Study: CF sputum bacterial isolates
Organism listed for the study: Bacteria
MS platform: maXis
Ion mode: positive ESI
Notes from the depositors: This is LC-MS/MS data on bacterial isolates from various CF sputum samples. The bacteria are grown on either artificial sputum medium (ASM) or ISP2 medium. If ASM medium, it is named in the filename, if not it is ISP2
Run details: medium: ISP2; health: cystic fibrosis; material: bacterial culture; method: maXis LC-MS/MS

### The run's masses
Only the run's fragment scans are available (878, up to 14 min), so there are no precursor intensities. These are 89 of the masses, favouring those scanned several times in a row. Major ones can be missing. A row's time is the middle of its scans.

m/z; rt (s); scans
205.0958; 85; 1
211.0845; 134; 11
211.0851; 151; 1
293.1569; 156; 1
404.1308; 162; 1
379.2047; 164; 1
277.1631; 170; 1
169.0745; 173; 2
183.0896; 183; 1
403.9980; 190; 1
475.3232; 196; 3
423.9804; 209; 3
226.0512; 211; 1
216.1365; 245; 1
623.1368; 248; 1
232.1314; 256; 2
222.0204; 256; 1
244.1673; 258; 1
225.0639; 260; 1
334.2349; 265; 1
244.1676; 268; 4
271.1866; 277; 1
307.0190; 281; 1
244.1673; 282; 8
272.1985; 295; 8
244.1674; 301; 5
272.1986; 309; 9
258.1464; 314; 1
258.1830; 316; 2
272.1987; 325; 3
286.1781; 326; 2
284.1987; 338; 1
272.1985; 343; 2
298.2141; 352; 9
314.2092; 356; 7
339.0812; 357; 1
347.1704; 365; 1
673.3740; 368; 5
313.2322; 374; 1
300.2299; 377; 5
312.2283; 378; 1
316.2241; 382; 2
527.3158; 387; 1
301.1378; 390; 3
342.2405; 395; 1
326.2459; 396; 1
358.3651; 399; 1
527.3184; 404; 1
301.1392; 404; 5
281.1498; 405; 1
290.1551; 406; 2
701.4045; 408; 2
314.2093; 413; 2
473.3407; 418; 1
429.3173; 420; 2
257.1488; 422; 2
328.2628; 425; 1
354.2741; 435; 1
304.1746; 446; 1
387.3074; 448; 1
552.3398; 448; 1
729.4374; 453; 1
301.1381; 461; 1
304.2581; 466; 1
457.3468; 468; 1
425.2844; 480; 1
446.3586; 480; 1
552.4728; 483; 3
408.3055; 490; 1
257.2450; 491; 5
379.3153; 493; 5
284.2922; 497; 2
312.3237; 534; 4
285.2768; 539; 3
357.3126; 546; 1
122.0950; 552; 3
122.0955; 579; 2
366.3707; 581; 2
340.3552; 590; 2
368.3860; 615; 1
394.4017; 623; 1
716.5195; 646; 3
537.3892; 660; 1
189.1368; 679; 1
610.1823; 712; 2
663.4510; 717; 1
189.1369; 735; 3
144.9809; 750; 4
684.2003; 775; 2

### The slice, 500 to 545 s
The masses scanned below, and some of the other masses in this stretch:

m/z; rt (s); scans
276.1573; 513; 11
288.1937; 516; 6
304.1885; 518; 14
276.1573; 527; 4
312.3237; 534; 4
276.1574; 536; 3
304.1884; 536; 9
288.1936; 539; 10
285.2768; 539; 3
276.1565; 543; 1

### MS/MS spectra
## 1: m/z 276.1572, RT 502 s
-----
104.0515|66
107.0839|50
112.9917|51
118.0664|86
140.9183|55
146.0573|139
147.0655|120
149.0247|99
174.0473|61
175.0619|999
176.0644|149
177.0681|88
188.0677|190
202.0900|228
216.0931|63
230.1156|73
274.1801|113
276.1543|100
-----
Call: Tentative composition C16H22NO3+. This scan alone may not settle the call. Confidence 0.72.

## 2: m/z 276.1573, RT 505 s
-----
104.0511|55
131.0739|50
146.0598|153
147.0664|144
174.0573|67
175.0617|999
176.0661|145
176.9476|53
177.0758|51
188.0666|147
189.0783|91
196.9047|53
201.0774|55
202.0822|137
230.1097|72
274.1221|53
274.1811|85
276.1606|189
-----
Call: Likely formula C16H21NO3 ([M+H]+, ion C16H22NO3+).

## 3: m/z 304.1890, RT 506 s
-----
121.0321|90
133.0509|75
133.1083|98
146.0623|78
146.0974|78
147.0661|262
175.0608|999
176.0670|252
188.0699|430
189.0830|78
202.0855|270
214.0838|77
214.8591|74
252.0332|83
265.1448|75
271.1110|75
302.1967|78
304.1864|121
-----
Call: Tentative composition C18H26NO3+. Some main peaks are unassigned, so the spectrum may be mixed.

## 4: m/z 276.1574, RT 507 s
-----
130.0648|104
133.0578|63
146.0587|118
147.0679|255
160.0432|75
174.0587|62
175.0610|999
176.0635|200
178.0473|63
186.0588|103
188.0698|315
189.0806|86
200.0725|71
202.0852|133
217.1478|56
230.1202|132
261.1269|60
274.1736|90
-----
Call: Tentative composition C16H22NO3+. Some main peaks are unassigned, so the spectrum may be mixed.

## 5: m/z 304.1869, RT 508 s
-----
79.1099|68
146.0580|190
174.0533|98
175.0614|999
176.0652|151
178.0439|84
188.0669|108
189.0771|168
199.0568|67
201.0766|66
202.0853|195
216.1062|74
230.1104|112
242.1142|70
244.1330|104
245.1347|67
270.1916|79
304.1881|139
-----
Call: Tentative composition C18H26NO3+. This scan alone may not settle the call.

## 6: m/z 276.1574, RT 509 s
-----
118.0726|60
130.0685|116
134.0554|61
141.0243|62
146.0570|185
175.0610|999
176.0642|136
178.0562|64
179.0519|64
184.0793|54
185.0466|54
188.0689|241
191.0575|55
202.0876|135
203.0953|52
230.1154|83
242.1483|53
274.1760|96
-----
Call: Tentative composition C16H22NO3+. Some main peaks are unassigned, so the spectrum may be mixed.

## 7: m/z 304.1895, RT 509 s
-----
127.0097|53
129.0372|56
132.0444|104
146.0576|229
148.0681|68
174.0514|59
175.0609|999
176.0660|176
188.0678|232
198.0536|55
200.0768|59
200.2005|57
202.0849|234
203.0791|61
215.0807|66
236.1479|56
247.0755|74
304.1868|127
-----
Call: Tentative composition C18H26NO3+. Some main peaks are unassigned, so the spectrum may be mixed.

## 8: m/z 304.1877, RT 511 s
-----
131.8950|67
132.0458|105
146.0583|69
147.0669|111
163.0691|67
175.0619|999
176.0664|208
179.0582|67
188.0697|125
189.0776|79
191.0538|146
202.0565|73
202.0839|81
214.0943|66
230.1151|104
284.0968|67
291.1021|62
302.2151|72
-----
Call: Tentative composition C18H26NO3+. Confidence 0.78.
Peak formulas, by exact mass: 147.0669 C9H9NO+•

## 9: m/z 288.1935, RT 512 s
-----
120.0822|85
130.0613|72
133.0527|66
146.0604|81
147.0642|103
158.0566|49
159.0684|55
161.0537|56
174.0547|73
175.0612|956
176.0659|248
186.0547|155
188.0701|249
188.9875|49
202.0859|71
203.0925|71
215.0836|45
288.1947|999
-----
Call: Tentative composition C18H26NO2+.

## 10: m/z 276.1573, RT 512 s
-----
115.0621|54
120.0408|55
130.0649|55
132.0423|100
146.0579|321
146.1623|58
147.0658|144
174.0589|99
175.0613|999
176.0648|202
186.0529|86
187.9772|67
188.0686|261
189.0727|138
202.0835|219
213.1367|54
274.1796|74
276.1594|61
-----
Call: Tentative composition C16H22NO3+. Some main peaks are unassigned, so the spectrum may be mixed.

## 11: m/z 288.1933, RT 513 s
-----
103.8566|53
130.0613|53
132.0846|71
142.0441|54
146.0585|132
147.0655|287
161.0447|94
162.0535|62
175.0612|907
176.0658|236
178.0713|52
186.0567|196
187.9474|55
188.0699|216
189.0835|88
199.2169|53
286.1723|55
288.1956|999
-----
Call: Tentative composition C18H26NO2+.

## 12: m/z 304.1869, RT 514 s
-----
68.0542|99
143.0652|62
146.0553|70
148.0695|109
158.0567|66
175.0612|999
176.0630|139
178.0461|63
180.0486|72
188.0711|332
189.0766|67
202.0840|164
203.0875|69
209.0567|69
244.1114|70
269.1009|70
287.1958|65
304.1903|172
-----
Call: Tentative composition C18H26NO3+. This scan alone may not settle the call.

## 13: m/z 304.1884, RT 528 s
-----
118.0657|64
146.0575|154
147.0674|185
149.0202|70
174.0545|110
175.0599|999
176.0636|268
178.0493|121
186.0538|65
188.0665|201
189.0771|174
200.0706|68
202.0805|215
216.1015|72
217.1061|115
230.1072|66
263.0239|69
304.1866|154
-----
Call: Tentative composition C18H26NO3+. Some main peaks are unassigned, so the spectrum may be mixed.

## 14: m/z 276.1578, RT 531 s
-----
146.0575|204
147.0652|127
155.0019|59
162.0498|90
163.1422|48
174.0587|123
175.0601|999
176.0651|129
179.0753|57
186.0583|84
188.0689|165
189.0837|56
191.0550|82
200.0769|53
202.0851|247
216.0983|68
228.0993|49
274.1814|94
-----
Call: Tentative composition C16H22NO3+. Some main peaks are unassigned, so the spectrum may be mixed.

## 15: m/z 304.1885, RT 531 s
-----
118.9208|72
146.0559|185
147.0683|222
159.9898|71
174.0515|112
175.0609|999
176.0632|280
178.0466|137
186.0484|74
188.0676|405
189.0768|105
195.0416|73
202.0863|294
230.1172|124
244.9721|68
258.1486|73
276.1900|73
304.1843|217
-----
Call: Tentative composition C18H26NO3+. Some main peaks are unassigned, so the spectrum may be mixed.

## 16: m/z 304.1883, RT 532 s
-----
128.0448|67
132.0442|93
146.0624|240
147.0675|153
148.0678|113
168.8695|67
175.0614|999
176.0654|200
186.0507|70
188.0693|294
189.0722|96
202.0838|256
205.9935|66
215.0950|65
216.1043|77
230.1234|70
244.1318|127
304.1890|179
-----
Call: Tentative composition C18H26NO3+.

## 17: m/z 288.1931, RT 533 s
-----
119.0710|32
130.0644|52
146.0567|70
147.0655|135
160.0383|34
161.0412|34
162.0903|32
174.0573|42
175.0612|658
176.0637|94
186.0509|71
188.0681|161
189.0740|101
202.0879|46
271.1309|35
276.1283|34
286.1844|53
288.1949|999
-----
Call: Tentative composition C18H26NO2+.

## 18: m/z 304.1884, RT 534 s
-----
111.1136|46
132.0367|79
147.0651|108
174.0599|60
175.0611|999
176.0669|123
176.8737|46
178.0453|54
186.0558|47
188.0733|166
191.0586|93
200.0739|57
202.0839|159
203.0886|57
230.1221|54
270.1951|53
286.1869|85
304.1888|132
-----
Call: Tentative composition C18H26NO3+.

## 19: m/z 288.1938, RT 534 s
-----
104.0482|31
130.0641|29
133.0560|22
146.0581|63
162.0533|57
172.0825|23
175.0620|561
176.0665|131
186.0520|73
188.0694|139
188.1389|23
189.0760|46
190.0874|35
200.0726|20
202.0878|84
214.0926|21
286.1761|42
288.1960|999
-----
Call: Composition C18H26NO2+; not identified further. Confidence 1.00. Likely class: Quinolines and derivatives.

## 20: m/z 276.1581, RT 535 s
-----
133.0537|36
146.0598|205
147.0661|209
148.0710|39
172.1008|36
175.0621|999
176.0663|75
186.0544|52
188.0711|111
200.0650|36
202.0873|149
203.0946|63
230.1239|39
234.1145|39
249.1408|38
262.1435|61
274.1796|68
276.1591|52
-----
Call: Likely formula C16H21NO3 ([M+H]+, ion C16H22NO3+). Confidence 0.74.
Peak formulas, by exact mass: 276.1591 C16H22NO3+ precursor; 262.1435 C15H20NO3+; 146.0598 C9H8NO+
Ranked candidates for C16H21NO3 [M+H]+: 3-hydroxy-2-(7-hydroxyheptyl)-1H-quinolin-4-one, OCCCCCCCc1nc2ccccc2c(O)c1O (in silico), p=0.10; CCCC(O)CCCc1nc2ccccc2c(O)c1O (in silico), p=0.04; none of these, p=0.86

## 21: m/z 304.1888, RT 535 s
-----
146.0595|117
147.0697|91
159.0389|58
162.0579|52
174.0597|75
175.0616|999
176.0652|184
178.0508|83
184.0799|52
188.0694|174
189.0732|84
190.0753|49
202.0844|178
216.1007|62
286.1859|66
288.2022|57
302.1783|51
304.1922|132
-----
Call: Tentative composition C18H26NO3+.

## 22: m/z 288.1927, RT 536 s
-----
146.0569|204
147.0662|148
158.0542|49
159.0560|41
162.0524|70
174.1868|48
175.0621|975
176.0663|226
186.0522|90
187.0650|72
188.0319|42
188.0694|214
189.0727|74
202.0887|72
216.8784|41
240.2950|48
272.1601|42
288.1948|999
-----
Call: Composition C18H26NO2+; not identified further. Confidence 0.97. Likely class: Quinolines and derivatives. This scan alone may not settle the call.

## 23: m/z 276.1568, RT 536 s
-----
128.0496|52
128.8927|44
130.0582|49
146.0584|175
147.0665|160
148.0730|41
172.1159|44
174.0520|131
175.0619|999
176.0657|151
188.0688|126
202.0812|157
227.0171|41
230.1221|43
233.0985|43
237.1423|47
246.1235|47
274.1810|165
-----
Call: Tentative composition C16H22NO3+.

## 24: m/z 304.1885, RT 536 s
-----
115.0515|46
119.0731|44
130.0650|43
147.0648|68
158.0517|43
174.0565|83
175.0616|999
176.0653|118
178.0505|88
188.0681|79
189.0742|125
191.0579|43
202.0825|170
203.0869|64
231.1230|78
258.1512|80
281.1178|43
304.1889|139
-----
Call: Tentative composition C18H26NO3+.

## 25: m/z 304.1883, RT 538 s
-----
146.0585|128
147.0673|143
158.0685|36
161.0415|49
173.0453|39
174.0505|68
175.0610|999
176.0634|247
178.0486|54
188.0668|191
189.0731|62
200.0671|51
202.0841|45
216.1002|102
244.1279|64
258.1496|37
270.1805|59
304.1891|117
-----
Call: Tentative composition C18H26NO3+. Some main peaks are unassigned, so the spectrum may be mixed.

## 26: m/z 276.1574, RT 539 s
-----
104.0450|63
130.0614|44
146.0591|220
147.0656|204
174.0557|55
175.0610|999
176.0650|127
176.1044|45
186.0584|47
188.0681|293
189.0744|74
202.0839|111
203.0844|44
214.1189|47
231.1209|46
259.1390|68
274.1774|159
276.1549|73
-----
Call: Tentative composition C16H22NO3+. Some main peaks are unassigned, so the spectrum may be mixed.

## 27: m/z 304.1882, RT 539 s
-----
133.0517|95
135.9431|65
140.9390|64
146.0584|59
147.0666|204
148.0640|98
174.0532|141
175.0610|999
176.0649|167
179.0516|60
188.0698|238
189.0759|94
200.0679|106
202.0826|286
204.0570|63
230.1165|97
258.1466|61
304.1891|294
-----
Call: Tentative composition C18H26NO3+. Some main peaks are unassigned, so the spectrum may be mixed.

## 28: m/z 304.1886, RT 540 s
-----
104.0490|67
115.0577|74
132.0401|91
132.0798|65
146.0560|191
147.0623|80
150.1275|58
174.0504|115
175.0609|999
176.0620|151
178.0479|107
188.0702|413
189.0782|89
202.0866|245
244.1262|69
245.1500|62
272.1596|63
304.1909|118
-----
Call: Tentative composition C18H26NO3+. Some main peaks are unassigned, so the spectrum may be mixed.

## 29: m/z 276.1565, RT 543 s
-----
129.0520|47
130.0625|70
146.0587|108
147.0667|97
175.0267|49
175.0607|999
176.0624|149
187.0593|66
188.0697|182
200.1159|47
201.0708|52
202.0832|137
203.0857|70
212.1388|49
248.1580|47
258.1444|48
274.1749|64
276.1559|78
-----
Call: Tentative composition C16H22NO3+. This scan alone may not settle the call. Some main peaks are unassigned, so the spectrum may be mixed.

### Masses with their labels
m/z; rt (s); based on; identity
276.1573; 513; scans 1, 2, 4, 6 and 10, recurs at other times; probably C16H21NO3 [M+H]+ (perhaps background, or a peak's tail)
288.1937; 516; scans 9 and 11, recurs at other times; tentatively C18H26NO2+ (perhaps background, or a peak's tail)
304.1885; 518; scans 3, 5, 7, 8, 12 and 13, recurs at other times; tentatively C18H26NO3+ (the spectrum may be mixed) (perhaps background, or a peak's tail)
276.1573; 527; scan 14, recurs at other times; tentatively C16H22NO3+ (the spectrum may be mixed) (perhaps background, or a peak's tail)
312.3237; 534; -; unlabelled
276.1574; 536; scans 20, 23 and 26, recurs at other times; probably C16H21NO3 [M+H]+ (perhaps background, or a peak's tail)
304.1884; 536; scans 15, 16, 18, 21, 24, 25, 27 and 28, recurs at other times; tentatively C18H26NO3+ (the spectrum may be mixed) (perhaps background, or a peak's tail)
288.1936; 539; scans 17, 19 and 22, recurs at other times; tentatively C18H26NO2+ (perhaps background, or a peak's tail)
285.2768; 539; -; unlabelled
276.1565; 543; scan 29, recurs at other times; tentatively C16H22NO3+ (the spectrum may be mixed) (perhaps background, or a peak's tail)